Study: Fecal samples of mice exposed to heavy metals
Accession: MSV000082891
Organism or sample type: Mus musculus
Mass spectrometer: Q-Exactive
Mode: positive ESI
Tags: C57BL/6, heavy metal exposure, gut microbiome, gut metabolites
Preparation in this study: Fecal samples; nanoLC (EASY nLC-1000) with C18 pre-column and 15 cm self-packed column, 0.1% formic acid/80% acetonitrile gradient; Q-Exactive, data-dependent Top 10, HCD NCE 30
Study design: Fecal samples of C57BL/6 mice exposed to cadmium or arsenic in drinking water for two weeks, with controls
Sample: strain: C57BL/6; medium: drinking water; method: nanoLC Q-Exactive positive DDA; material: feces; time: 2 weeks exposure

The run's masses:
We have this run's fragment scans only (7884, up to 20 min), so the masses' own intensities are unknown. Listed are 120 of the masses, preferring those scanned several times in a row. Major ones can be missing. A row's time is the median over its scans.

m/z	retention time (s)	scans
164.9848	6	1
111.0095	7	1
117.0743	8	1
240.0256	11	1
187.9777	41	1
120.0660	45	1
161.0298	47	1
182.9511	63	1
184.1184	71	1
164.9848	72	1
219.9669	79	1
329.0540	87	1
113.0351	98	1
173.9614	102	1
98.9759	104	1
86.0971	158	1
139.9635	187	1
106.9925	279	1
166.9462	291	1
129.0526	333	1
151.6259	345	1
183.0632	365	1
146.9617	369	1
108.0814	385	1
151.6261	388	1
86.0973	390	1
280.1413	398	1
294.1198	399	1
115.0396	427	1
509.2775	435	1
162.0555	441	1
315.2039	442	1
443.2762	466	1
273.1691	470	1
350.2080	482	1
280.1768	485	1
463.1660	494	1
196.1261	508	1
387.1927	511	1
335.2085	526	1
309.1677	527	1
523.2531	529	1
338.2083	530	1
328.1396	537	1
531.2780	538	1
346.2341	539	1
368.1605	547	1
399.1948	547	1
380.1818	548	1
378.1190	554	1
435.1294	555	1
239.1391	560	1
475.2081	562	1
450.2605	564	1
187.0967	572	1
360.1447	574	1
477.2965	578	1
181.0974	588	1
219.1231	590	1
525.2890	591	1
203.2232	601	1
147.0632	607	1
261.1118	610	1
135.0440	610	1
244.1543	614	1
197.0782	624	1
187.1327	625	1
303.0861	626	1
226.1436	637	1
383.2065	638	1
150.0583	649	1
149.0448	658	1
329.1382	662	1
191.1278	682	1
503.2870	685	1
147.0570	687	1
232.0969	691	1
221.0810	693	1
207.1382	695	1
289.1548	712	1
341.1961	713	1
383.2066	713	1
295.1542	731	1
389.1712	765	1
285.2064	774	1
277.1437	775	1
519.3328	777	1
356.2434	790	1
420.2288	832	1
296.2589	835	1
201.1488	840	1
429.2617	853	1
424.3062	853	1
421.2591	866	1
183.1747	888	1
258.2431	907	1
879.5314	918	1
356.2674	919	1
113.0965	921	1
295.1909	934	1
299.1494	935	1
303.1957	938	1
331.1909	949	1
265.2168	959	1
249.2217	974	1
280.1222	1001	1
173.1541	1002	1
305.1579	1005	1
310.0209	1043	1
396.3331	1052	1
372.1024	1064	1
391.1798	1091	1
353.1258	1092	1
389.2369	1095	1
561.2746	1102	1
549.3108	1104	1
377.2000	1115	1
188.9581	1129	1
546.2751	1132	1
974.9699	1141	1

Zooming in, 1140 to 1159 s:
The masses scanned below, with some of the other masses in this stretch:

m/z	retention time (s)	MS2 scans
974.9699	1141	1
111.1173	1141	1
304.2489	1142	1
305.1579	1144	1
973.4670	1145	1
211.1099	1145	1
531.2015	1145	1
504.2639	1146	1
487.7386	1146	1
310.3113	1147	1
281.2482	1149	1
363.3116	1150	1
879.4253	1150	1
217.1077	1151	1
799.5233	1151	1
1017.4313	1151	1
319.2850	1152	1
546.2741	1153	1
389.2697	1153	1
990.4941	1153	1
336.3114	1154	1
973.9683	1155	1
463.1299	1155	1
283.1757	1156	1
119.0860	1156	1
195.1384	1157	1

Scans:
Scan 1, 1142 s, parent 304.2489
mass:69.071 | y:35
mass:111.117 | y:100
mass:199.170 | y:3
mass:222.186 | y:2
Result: The ion is C16H34NO4+. Likely class: Carboxylic acids and derivatives.
Peaks:
m/z 69.071 C5H9+
m/z 111.117 C8H15+

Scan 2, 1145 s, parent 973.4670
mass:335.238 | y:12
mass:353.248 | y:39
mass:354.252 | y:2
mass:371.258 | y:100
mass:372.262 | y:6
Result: Best ion formula, uncertain: C48H77O16S2+. This ion alone may not settle the call.
Peaks:
m/z 335.238 C24H31O+
m/z 353.248 C24H33O2+
m/z 371.258 C24H35O3+

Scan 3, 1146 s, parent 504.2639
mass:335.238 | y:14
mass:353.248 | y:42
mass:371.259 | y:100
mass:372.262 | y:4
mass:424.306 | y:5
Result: Best ion formula, uncertain: C24H42NO8S+.

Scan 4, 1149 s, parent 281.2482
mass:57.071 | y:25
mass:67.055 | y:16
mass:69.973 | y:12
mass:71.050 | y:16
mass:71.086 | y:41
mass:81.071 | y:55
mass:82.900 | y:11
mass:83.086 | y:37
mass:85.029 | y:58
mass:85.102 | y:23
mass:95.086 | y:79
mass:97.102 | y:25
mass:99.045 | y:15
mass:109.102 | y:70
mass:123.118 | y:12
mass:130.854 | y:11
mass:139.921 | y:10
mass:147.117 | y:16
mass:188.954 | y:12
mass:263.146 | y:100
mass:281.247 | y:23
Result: The ion is C18H33O2+.
Peaks:
m/z 57.071 C4H9+
m/z 67.055 C5H7+
m/z 71.050 C4H7O+
m/z 71.086 C5H11+
m/z 81.071 C6H9+
m/z 83.086 C6H11+
m/z 85.029 C4H5O2+
m/z 85.102 C6H13+
m/z 95.086 C7H11+
m/z 97.102 C7H13+
m/z 99.045 C5H7O2+
m/z 109.102 C8H13+
m/z 123.118 C9H15+
m/z 147.117 C11H15+
m/z 281.247 C18H33O2+ precursor

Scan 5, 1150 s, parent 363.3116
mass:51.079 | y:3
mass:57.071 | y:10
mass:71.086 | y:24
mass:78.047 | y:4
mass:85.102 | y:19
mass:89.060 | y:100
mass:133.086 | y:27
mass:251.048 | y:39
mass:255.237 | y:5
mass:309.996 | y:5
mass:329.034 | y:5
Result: Likely 3,6,9,12-Tetraoxatetracosan-1-ol, CCCCCCCCCCCCOCCOCCOCCOCCO or a close isomer (C20H42O5, [M+H]+).
Peaks:
m/z 57.071 C4H9+
m/z 71.086 C5H11+
m/z 85.102 C6H13+

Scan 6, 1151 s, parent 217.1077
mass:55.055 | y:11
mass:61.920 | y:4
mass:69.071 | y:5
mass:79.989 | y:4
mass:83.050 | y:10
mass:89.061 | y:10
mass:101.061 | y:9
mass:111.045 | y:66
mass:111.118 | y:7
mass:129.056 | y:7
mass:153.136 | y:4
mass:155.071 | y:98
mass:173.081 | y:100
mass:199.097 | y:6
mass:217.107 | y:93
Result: [M+H]+ of C10H16O5; best candidate, uncertain: Lactone G (AA-DEG), O=C1CCCCC(=O)OCCOCCO1.
Ranked candidates for C10H16O5 [M+H]+:
Lactone G (AA-DEG), O=C1CCCCC(=O)OCCOCCO1, p=0.61
not listed, p=0.39
Peaks:
m/z 55.055 C4H7+
m/z 69.071 C5H9+
m/z 83.050 C5H7O+
m/z 89.061 C4H9O2+
m/z 101.061 C5H9O2+
m/z 111.045 C6H7O2+
m/z 111.118 C8H15+
m/z 129.056 C6H9O3+ loss of C4H8O2
m/z 155.071 C8H11O3+ loss of C2H6O2
m/z 173.081 C8H13O4+ loss of C2H4O
m/z 199.097 C10H15O4+ loss of H2O
m/z 217.107 C10H17O5+ precursor

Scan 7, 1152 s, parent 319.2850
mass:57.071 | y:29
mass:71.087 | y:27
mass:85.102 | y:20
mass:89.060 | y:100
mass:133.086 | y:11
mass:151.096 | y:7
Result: [M+H]+ of Triethylene Glycol Monododecyl Ether (C18H38O4); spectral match. C(CCCCCC)CCCCCOCCOCCOCCO Chain, branch and double-bond positions are not determined.
Peaks:
m/z 57.071 C4H9+
m/z 71.087 C5H11+
m/z 85.102 C6H13+
m/z 151.096 C6H15O4+

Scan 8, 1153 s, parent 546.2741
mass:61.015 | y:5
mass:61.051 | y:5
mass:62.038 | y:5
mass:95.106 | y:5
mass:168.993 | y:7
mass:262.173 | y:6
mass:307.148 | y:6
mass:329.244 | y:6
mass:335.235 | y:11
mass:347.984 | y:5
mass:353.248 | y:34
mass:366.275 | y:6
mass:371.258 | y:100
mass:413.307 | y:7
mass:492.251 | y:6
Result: Best ion formula, uncertain: C26H44NO9S+. This ion alone may not settle the call.
Peaks:
m/z 353.248 C24H33O2+
m/z 371.258 C24H35O3+

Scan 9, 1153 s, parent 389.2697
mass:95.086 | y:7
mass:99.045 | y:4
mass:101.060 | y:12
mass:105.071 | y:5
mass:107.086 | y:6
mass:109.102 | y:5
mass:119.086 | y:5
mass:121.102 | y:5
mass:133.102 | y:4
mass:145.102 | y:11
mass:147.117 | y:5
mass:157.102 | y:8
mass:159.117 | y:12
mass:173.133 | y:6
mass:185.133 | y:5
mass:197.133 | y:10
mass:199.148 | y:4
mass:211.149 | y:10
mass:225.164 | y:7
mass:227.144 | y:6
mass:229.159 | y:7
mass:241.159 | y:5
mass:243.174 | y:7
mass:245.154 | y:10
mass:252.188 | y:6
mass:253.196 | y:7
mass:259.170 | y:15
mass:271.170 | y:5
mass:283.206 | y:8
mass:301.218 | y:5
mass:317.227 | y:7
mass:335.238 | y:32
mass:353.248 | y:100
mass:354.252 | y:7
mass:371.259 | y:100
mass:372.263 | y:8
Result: The ion is C24H37O4+. Likely class: Steroids and steroid derivatives.
Peaks:
m/z 95.086 C7H11+
m/z 99.045 C5H7O2+
m/z 101.060 C5H9O2+
m/z 105.071 C8H9+
m/z 107.086 C8H11+
m/z 109.102 C8H13+
m/z 119.086 C9H11+
m/z 121.102 C9H13+
m/z 133.102 C10H13+
m/z 145.102 C11H13+
m/z 147.117 C11H15+
m/z 157.102 C12H13+
m/z 159.117 C12H15+
m/z 173.133 C13H17+
m/z 185.133 C14H17+
m/z 197.133 C15H17+
m/z 199.148 C15H19+
m/z 211.149 C16H19+
m/z 227.144 C16H19O+
m/z 229.159 C16H21O+
m/z 241.159 C17H21O+
m/z 243.174 C17H23O+
m/z 245.154 C16H21O2+
m/z 253.196 C19H25+
m/z 259.170 C17H23O2+
m/z 271.170 C18H23O2+
m/z 283.206 C20H27O+
m/z 301.218 C20H29O2+ loss of C4H8O2
m/z 317.227 C24H29+
m/z 335.238 C24H31O+ loss of 3 H2O
m/z 353.248 C24H33O2+ loss of 2 H2O
m/z 371.259 C24H35O3+ loss of H2O

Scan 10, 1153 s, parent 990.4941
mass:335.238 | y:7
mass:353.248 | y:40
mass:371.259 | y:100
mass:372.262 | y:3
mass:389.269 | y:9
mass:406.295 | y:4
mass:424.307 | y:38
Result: Best ion formula, uncertain: C48H80NO16S2+. This ion alone may not settle the call.
Peaks:
m/z 335.238 C24H31O+
m/z 353.248 C24H33O2+
m/z 371.259 C24H35O3+
m/z 389.269 C24H37O4+

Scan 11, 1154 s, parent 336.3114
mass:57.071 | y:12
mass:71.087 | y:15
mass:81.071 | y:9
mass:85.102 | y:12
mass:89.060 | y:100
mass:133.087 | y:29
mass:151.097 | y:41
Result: Comes out with scan 7, and together they fit one molecule, C18H38O4, as [M+H]+ there and [M+NH4]+ here. Likely Triethylene Glycol Monododecyl Ether, CCCCCCCCCCCCOCCOCCOCCO or a close isomer (C18H38O4, [M+NH4]+).
Peaks:
m/z 57.071 C4H9+
m/z 71.087 C5H11+
m/z 81.071 C6H9+
m/z 85.102 C6H13+
m/z 151.097 C6H15O4+

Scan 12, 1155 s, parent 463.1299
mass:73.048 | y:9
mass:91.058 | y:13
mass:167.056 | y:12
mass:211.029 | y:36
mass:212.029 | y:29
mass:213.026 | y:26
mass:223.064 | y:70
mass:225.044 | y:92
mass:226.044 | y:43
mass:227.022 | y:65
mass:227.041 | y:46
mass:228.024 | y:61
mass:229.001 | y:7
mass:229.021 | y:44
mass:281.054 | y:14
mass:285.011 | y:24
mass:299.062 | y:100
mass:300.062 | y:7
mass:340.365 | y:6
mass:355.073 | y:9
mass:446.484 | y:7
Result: No formula scored well. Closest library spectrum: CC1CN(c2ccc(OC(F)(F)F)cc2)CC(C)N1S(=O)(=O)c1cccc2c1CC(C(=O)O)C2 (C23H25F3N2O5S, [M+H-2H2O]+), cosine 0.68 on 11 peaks; too weak to name it.

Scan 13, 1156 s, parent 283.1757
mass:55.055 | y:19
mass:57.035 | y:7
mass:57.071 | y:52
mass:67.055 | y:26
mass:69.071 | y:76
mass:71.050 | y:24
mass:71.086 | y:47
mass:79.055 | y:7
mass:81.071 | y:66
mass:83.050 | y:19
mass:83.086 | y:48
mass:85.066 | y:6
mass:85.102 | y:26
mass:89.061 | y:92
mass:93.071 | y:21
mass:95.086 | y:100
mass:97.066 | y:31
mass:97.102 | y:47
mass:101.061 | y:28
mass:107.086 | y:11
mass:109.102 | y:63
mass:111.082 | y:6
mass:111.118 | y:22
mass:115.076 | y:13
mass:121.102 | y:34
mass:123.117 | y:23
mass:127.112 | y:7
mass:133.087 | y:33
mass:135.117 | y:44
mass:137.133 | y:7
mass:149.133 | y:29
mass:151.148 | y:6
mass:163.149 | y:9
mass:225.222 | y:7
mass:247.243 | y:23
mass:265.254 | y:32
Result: Ion C12H27O7+, likely [M+H]+ of C12H26O7; structure open.
Ranked candidates for C12H26O7 [M+H]+:
Hexaethylene glycol, OCCOCCOCCOCCOCCOCCO, p=0.29
not listed, p=0.71
Peaks:
m/z 55.055 C4H7+
m/z 57.035 C3H5O+
m/z 57.071 C4H9+
m/z 67.055 C5H7+
m/z 69.071 C5H9+
m/z 71.050 C4H7O+
m/z 71.086 C5H11+
m/z 79.055 C6H7+
m/z 81.071 C6H9+
m/z 83.050 C5H7O+
m/z 83.086 C6H11+
m/z 85.066 C5H9O+
m/z 85.102 C6H13+
m/z 89.061 C4H9O2+
m/z 93.071 C7H9+
m/z 95.086 C7H11+
m/z 97.066 C6H9O+
m/z 97.102 C7H13+
m/z 101.061 C5H9O2+
m/z 107.086 C8H11+
m/z 109.102 C8H13+
m/z 111.082 C7H11O+
m/z 111.118 C8H15+
m/z 115.076 C6H11O2+
m/z 121.102 C9H13+
m/z 123.117 C9H15+
m/z 127.112 C8H15O+
m/z 133.087 C6H13O3+
m/z 135.117 C10H15+
m/z 137.133 C10H17+
m/z 149.133 C11H17+
m/z 151.148 C11H19+

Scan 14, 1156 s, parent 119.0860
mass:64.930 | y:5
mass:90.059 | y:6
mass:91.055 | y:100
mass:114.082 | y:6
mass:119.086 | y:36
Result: The ion is C9H11+.
Peaks:
m/z 91.055 C7H7+ loss of C2H4
m/z 119.086 C9H11+ precursor

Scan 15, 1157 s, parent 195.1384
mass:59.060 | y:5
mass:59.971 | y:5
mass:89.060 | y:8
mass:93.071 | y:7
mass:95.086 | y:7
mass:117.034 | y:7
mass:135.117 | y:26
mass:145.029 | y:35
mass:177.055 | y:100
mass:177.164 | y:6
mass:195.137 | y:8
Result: Ion C12H19O2+, likely [M+H]+ of C12H18O2; structure open. Much of the strong signal is not assigned to this ion.

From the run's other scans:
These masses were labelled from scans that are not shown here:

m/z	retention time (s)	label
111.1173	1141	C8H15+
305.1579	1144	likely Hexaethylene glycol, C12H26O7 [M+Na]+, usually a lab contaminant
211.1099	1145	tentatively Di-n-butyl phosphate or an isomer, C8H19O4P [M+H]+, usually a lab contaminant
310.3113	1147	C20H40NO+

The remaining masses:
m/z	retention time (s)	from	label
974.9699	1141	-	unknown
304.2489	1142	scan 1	C16H34NO4+
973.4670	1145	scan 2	tentatively C48H77O16S2+
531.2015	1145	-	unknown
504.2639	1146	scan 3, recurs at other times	tentatively C24H42NO8S+ (perhaps background, or a peak's tail)
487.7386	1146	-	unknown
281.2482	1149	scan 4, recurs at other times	C18H33O2+ (perhaps background, or a peak's tail)
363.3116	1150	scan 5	likely 3,6,9,12-Tetraoxatetracosan-1-ol or an isomer, C20H42O5 [M+H]+, usually a lab contaminant
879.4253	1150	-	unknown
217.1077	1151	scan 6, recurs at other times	tentatively Lactone G (AA-DEG), C10H16O5 [M+H]+, usually a lab contaminant (perhaps background, or a peak's tail)
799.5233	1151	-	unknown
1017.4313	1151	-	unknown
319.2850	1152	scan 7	putatively Triethylene Glycol Monododecyl Ether or an isomer, C18H38O4 [M+H]+, usually a lab contaminant
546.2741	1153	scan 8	tentatively C26H44NO9S+
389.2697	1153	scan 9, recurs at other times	C24H37O4+ (perhaps background, or a peak's tail)
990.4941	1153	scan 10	tentatively C48H80NO16S2+
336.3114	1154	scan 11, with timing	probably [M+NH4]+ of the molecule that gives 319.2850 (putatively Triethylene Glycol Monododecyl Ether or an isomer), usually a lab contaminant
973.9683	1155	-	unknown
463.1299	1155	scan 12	unknown
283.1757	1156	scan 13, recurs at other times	probably C12H26O7 [M+H]+ (perhaps background, or a peak's tail)
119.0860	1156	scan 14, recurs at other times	C9H11+ (perhaps background, or a peak's tail)
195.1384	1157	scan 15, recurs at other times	probably C12H18O2 [M+H]+ (the spectrum may be mixed) (perhaps background, or a peak's tail)

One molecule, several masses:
- At 1152 s, 2 masses probably come from one molecule, putatively Triethylene Glycol Monododecyl Ether or an isomer (C18H38O4), usually a lab contaminant: 319.2850 [M+H]+ and 336.3114 [M+NH4]+.